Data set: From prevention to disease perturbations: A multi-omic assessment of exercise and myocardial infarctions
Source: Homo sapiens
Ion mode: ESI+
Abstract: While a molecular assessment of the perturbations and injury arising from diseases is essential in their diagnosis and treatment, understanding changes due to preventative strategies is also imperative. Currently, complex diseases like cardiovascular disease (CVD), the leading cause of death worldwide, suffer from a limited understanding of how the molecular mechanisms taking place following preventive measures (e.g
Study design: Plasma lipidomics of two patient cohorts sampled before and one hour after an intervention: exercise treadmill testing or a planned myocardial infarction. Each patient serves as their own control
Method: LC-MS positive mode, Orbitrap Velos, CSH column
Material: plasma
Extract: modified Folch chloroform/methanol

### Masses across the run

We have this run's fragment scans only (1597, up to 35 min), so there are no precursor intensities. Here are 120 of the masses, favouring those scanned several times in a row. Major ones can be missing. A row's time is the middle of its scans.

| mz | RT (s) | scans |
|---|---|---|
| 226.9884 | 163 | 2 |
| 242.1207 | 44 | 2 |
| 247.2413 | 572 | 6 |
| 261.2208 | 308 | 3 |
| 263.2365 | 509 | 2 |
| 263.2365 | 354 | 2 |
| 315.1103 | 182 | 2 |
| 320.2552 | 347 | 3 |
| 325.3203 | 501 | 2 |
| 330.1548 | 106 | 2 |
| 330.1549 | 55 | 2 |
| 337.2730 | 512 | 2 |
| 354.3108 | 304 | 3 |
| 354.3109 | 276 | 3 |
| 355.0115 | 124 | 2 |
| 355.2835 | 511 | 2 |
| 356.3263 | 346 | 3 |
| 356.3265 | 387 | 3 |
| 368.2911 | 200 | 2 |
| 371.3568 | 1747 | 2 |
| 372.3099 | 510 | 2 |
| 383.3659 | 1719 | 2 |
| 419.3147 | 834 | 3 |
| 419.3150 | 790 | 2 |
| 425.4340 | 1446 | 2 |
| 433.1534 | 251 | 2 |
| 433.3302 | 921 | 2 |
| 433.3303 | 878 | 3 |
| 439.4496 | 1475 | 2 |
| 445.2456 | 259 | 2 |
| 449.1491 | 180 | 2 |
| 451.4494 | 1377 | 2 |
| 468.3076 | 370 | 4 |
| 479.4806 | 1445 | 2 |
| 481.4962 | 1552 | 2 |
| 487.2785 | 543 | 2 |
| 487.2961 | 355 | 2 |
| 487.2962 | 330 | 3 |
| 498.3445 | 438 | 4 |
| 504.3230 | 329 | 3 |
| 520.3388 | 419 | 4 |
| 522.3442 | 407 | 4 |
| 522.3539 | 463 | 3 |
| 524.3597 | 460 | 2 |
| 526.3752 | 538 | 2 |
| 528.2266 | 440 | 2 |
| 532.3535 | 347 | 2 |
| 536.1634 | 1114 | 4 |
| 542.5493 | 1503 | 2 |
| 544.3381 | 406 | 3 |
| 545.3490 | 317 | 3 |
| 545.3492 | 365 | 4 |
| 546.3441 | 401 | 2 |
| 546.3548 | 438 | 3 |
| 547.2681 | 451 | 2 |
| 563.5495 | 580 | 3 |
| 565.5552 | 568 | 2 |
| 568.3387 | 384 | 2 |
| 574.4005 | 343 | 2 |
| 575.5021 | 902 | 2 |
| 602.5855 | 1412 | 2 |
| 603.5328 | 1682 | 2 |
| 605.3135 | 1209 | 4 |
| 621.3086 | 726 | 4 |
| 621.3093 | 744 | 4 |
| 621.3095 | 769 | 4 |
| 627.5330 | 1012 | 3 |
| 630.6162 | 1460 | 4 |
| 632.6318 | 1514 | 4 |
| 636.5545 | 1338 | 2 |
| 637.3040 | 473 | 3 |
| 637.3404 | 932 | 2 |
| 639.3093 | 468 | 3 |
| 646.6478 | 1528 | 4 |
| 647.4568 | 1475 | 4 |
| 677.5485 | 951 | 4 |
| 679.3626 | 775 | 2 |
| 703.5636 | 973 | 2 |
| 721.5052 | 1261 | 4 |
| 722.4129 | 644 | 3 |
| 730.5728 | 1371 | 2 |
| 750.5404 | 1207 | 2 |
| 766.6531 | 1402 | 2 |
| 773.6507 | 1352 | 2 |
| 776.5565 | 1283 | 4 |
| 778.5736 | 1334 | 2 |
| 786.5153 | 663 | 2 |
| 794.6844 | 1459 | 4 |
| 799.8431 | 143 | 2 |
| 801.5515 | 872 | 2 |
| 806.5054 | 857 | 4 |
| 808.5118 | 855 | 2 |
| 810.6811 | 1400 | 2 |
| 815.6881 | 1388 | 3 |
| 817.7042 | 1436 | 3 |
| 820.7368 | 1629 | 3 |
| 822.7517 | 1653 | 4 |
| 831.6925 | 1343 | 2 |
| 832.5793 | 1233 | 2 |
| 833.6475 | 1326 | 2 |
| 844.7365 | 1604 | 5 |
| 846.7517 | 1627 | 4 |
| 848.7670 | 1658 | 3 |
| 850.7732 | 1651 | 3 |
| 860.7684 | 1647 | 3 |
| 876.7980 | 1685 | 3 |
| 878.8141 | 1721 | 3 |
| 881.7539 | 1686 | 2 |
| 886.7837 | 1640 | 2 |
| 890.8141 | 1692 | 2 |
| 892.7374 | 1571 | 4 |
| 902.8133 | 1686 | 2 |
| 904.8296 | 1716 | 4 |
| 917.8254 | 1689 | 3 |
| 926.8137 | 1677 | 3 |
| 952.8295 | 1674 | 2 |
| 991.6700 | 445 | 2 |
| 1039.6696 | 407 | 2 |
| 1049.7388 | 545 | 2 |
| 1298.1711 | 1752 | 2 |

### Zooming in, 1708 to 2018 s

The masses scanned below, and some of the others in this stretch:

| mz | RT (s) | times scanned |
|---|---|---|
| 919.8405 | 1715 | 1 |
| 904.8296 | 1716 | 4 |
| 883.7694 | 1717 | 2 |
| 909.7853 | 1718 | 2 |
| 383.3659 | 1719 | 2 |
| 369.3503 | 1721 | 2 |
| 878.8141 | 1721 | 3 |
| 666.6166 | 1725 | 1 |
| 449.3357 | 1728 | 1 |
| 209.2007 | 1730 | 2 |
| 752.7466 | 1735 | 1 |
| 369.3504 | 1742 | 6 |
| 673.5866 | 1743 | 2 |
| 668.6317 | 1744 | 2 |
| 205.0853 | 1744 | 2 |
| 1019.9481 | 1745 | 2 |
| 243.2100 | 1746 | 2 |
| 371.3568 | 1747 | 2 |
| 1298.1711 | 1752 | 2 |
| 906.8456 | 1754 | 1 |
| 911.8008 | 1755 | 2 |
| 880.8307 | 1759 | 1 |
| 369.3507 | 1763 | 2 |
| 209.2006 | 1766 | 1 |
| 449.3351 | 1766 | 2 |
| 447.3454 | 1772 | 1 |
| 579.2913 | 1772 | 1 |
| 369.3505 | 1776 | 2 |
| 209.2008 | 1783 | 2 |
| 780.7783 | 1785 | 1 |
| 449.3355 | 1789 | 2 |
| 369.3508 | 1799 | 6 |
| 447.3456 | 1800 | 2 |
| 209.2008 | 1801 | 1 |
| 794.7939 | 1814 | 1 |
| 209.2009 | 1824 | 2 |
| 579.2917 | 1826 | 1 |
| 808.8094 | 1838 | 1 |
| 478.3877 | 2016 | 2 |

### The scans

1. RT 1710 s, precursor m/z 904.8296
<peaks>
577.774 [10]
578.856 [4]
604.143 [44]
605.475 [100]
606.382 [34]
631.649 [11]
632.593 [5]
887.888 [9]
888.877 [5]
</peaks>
Ion formula probably C57H110NO6+. Some main peaks are unassigned, so the spectrum may be mixed.

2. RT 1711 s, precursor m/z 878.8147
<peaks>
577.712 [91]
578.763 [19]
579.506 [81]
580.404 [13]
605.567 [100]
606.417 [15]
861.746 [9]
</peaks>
Ion formula probably C55H108NO6+.

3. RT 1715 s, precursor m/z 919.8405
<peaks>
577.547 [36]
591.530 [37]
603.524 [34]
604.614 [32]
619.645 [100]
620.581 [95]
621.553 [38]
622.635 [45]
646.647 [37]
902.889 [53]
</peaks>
Ion formula probably C57H111N2O6+. A better scan would help confirm this.

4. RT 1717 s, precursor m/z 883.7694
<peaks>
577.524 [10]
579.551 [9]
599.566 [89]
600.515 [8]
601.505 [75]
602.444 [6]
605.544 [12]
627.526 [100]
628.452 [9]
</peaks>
Composition C55H104NaO6+; not identified further. A better scan would help confirm this.

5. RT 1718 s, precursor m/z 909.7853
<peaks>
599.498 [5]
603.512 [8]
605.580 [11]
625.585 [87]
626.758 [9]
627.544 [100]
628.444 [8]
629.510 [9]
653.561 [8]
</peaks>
Composition C57H106NaO6+; not identified further. A better scan would help confirm this.

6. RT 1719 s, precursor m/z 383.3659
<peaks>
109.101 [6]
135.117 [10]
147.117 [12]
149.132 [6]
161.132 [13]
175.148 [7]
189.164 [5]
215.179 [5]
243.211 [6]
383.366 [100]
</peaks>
Assigned ions: 161.132 C12H17+, 147.117 C11H15+, 135.117 C10H15+. Composition C28H47+; not identified further.

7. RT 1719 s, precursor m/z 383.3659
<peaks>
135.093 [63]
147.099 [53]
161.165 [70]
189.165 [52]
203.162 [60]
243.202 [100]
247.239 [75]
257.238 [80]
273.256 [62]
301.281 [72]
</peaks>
Composition C28H47+; not identified further. A better scan would help confirm this. Some main peaks are unassigned, so the spectrum may be mixed.

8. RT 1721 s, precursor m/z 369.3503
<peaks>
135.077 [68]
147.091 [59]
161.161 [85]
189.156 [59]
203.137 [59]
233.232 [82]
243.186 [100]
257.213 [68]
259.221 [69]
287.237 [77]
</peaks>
Ion formula probably C27H45+. A better scan would help confirm this. Some main peaks are unassigned, so the spectrum may be mixed.

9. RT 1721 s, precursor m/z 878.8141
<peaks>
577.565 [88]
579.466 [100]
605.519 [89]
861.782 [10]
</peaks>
Composition C55H108NO6+; not identified further. A better scan would help confirm this. Some main peaks are unassigned, so the spectrum may be mixed.

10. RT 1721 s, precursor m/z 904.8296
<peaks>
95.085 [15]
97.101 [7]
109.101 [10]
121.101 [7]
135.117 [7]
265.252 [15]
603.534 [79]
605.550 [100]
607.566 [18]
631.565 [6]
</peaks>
Peaks explained: 607.566 C39H75O4+, 605.550 C39H73O4+, 603.534 C39H71O4+, 95.085 C7H11+. Lipid: TG 54:2 (C57H106O6, [M+NH4]+). Only the total of carbons and double bonds is known.

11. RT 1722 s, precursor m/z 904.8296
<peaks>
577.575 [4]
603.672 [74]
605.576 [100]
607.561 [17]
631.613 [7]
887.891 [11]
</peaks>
Composition C57H110NO6+; not identified further. A better scan would help confirm this.

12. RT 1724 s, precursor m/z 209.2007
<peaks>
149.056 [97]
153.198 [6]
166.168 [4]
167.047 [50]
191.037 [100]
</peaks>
Composition C13H25N2+; not identified further. A better scan would help confirm this. Some main peaks are unassigned, so the spectrum may be mixed.

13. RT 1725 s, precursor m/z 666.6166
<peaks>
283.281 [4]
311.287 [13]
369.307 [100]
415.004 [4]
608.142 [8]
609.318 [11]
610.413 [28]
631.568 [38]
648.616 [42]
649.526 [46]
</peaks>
Ion formula probably C45H80NO2+. A better scan would help confirm this. Some main peaks are unassigned, so the spectrum may be mixed.

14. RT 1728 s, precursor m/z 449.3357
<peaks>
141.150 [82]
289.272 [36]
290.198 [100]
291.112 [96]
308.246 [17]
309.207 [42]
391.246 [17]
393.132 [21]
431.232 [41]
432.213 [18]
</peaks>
Ion formula probably C26H45N2O4+. A better scan would help confirm this.

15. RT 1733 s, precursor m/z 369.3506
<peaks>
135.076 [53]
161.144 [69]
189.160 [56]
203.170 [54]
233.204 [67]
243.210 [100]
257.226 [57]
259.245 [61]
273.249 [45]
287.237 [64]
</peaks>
Ion formula probably C27H45+. Some main peaks are unassigned, so the spectrum may be mixed.

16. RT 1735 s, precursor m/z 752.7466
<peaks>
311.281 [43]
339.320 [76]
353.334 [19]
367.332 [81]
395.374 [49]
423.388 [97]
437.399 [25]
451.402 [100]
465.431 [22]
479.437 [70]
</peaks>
Ion formula probably C48H98NO4+. A better scan would help confirm this. Some main peaks are unassigned, so the spectrum may be mixed.

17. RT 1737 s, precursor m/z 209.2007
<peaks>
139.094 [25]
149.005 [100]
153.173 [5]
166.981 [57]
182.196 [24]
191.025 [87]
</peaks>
Composition C13H25N2+; not identified further. A better scan would help confirm this. Some main peaks are unassigned, so the spectrum may be mixed.

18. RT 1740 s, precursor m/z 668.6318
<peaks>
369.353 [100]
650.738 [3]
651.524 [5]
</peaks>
Fragments are those of a cholesteryl ester. Mass fits CE 18:1, C45H78O2, as [M+NH4]+.

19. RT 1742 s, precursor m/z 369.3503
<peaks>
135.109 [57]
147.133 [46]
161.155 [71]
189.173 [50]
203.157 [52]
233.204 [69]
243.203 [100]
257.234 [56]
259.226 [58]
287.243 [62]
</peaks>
Ion formula probably C27H45+. A better scan would help confirm this. Some main peaks are unassigned, so the spectrum may be mixed.

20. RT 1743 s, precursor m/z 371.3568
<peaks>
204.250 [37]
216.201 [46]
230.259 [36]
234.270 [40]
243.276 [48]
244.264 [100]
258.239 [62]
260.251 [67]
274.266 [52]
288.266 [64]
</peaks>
Ion formula probably C27H45+. What was isolated is the M+2 isotope of that ion.

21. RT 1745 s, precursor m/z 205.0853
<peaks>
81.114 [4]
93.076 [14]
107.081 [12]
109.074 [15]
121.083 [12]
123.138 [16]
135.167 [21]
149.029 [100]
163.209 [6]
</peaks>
Ion formula probably C12H13O3+. A better scan would help confirm this. Some main peaks are unassigned, so the spectrum may be mixed.

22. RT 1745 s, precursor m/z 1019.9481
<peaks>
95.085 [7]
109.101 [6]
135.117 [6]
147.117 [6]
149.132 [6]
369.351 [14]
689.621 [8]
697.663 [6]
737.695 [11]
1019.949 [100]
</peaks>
Ion C72H123O2+, likely [M+H]+ of C72H122O2; structure open. A better scan would help confirm this.
Chance of each structure for C72H122O2 [M+H]+:
CC(C)CCCC(C)C1CCC2C3CC=C4CC(CCCCCCCCC=CCCCCCCCC(=O)OC5CCC6(C)C(=CCC7C6CCC6(C)C(C(C)CCCC(C)C)CCC76)C5)CCC4(C)C3CCC12C: 0.25
other: 0.75

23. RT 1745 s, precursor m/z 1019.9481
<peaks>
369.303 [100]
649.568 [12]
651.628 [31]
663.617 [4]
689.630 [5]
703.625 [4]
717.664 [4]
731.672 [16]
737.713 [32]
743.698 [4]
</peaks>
Ion formula probably C72H123O2+. A better scan would help confirm this. Some main peaks are unassigned, so the spectrum may be mixed.

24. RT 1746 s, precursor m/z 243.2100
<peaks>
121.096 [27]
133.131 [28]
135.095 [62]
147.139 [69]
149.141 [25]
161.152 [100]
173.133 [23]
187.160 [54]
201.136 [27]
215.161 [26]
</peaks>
Composition C18H27+; not identified further. A better scan would help confirm this. Some main peaks are unassigned, so the spectrum may be mixed.

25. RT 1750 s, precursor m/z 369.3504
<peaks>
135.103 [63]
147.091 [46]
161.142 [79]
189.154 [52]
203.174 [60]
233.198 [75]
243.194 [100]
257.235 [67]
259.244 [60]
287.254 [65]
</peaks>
Ion formula probably C27H45+. A better scan would help confirm this. Some main peaks are unassigned, so the spectrum may be mixed.

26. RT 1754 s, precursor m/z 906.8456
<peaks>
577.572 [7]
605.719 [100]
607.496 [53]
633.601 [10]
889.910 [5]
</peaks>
Composition C57H112NO6+; not identified further. A better scan would help confirm this.

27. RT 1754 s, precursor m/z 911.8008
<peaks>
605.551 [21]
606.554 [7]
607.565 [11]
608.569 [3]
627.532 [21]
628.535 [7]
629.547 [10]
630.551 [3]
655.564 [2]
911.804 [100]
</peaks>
Fragments: 655.564 C41H76NaO4+, 627.532 C39H72NaO4+, 605.551 C39H73O4+. Ion C57H108NaO6+, likely [M+Na]+ of C57H108O6; structure open.

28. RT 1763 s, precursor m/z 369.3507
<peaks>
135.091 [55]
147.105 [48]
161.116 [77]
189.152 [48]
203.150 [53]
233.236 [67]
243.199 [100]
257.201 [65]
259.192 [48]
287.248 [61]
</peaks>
Ion formula probably C27H45+. A better scan would help confirm this. Some main peaks are unassigned, so the spectrum may be mixed.

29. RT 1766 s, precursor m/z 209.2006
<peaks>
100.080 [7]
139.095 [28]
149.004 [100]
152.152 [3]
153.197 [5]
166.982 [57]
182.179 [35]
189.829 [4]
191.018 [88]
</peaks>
Composition C13H25N2+; not identified further. A better scan would help confirm this. Some main peaks are unassigned, so the spectrum may be mixed.

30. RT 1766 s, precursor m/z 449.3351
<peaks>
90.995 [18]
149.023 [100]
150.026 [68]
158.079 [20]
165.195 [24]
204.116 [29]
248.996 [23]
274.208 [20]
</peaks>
Ion formula probably C26H45N2O4+. A better scan would help confirm this.

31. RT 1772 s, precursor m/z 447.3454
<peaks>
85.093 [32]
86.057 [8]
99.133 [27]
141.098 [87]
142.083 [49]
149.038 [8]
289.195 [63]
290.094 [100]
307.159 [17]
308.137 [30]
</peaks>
Ion formula probably C28H47O4+. A better scan would help confirm this. Some main peaks are unassigned, so the spectrum may be mixed.

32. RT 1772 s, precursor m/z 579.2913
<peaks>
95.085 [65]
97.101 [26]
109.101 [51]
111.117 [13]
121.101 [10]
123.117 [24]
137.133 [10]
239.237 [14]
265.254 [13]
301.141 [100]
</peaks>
Fragment formulas: 301.141 C16H22NaO4+, 239.237 C16H31O+, 123.117 C9H15+, 109.101 C8H13+, 97.101 C7H13+, 95.085 C7H11+. Ion formula probably C32H44NaO8+.

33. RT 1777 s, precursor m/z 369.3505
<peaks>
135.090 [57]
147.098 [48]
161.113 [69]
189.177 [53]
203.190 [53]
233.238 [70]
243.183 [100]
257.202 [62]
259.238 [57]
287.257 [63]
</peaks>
Ion formula probably C27H45+. A better scan would help confirm this. Some main peaks are unassigned, so the spectrum may be mixed.

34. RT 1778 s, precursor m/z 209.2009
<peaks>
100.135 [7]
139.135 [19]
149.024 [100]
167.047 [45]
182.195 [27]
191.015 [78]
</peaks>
Reads as siloxane background ion. A better scan would help confirm this.

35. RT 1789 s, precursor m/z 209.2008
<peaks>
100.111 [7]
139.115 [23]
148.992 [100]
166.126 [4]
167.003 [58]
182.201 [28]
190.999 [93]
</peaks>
Composition C13H25N2+; not identified further. A better scan would help confirm this. Some main peaks are unassigned, so the spectrum may be mixed.

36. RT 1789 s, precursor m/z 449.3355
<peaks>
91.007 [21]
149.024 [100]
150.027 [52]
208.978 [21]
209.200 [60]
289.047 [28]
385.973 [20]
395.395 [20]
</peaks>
Ion formula probably C26H45N2O4+. A better scan would help confirm this.

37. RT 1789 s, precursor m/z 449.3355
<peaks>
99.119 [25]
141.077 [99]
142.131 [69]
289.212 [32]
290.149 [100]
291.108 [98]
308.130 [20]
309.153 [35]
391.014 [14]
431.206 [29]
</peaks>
Ion formula probably C26H45N2O4+. A better scan would help confirm this. Some main peaks are unassigned, so the spectrum may be mixed.

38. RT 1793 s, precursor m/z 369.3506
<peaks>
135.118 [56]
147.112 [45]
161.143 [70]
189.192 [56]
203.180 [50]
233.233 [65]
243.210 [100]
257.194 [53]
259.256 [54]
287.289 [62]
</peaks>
Assigned product ions: 243.210 C18H27+, 203.180 C15H23+. Ion formula probably C27H45+. Some main peaks are unassigned, so the spectrum may be mixed.

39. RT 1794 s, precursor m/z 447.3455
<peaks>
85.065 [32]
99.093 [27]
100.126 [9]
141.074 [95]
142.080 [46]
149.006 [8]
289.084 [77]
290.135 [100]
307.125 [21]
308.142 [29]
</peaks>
Ion formula probably C28H47O4+. A better scan would help confirm this. Some main peaks are unassigned, so the spectrum may be mixed.

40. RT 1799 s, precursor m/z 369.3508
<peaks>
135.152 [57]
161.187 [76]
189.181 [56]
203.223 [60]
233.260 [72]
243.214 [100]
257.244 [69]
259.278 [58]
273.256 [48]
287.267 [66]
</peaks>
Ion formula probably C27H45+. A better scan would help confirm this. Some main peaks are unassigned, so the spectrum may be mixed.

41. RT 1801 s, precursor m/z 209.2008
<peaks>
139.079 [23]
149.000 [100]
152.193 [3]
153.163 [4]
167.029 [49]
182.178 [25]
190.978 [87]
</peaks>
Composition C13H25N2+; not identified further. A better scan would help confirm this. Some main peaks are unassigned, so the spectrum may be mixed.

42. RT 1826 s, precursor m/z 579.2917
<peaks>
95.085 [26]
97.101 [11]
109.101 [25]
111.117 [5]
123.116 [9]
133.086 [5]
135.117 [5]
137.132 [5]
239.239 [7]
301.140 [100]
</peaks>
Fragments: 301.140 C16H22NaO4+, 95.085 C7H11+. Ion formula probably C32H44NaO8+.

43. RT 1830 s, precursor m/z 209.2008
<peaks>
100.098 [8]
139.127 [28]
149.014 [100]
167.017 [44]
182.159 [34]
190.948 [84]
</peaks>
Reads as siloxane background ion. A better scan would help confirm this.

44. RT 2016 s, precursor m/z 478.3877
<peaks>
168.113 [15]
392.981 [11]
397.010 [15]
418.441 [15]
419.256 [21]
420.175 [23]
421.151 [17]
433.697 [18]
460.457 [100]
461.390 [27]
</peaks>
Ion formula probably C29H52NO4+. Some main peaks are unassigned, so the spectrum may be mixed.

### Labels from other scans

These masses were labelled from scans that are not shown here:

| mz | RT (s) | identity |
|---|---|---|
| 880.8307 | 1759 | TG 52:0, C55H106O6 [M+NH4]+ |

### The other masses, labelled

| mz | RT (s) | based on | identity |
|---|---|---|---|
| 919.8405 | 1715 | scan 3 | tentatively C57H111N2O6+ |
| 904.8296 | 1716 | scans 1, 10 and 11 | TG 54:2, C57H106O6 [M+NH4]+ |
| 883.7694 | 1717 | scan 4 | probably C55H104NaO6+ |
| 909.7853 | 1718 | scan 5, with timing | probably [M+Na]+ of the molecule that gives 904.8296 (TG 54:2) |
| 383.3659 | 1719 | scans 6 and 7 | C28H47+ |
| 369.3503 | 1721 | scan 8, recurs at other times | tentatively C27H45+ (the spectrum may be mixed) (perhaps background, or a peak's tail) |
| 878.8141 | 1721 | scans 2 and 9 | tentatively C55H108NO6+ |
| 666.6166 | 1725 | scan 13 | tentatively C45H80NO2+ (the spectrum may be mixed) |
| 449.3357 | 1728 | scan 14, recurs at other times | tentatively C26H45N2O4+ (perhaps background, or a peak's tail) |
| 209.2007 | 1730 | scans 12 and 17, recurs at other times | probably C13H25N2+ (the spectrum may be mixed) (perhaps background, or a peak's tail) |
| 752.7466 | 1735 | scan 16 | tentatively C48H98NO4+ (the spectrum may be mixed) |
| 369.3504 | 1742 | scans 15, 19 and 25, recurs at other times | tentatively C27H45+ (the spectrum may be mixed) (perhaps background, or a peak's tail) |
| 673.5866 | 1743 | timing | probably [M+Na]+ of the molecule that gives 668.6317 (CE 18:1) |
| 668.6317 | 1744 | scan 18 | CE 18:1, C45H78O2 [M+NH4]+ |
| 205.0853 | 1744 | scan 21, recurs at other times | tentatively C12H13O3+ (the spectrum may be mixed) (perhaps background, or a peak's tail) |
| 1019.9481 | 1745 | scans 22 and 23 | probably C72H122O2 [M+H]+ |
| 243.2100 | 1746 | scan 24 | probably C18H27+ (the spectrum may be mixed) |
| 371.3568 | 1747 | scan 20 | perhaps an isotope peak of C27H45+ |
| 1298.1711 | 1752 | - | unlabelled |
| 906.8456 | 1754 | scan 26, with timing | probably [M+NH4]+ of the molecule that gives 911.8008 (C57H108O6) |
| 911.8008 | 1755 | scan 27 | probably C57H108O6 [M+Na]+ |
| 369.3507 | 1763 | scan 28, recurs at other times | tentatively C27H45+ (the spectrum may be mixed) (perhaps background, or a peak's tail) |
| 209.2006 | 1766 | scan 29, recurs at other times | probably C13H25N2+ (the spectrum may be mixed) (perhaps background, or a peak's tail) |
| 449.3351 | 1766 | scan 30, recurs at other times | tentatively C26H45N2O4+ (perhaps background, or a peak's tail) |
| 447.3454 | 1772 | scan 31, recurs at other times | tentatively C28H47O4+ (the spectrum may be mixed) (perhaps background, or a peak's tail) |
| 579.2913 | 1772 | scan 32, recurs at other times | tentatively C32H44NaO8+ (perhaps background, or a peak's tail) |
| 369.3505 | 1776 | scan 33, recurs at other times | tentatively C27H45+ (the spectrum may be mixed) (perhaps background, or a peak's tail) |
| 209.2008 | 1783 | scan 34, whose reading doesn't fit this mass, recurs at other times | unlabelled (perhaps background, or a peak's tail) |
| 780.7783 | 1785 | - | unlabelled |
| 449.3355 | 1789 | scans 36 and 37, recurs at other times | tentatively C26H45N2O4+ (perhaps background, or a peak's tail) |
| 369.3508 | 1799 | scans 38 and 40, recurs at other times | tentatively C27H45+ (the spectrum may be mixed) (perhaps background, or a peak's tail) |
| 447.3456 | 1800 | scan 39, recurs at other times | tentatively C28H47O4+ (the spectrum may be mixed) (perhaps background, or a peak's tail) |
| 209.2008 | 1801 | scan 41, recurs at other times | probably C13H25N2+ (the spectrum may be mixed) (perhaps background, or a peak's tail) |
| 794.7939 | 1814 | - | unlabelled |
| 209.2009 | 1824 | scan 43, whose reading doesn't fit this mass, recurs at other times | unlabelled (perhaps background, or a peak's tail) |
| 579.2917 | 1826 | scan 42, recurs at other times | tentatively C32H44NaO8+ (perhaps background, or a peak's tail) |
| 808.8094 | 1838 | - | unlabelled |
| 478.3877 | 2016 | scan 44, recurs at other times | tentatively C29H52NO4+ (the spectrum may be mixed) (perhaps background, or a peak's tail) |

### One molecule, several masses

- At 1716 s, 2 masses probably come from one molecule, TG 54:2 (C57H106O6): 904.8296 [M+NH4]+ and 909.7853 [M+Na]+.
- At 1744 s, 2 masses probably come from one molecule, CE 18:1 (C45H78O2): 668.6317 [M+NH4]+ and 673.5866 [M+Na]+.
- At 1755 s, 2 masses probably come from one molecule, C57H108O6: 911.8008 [M+Na]+ and 906.8456 [M+NH4]+.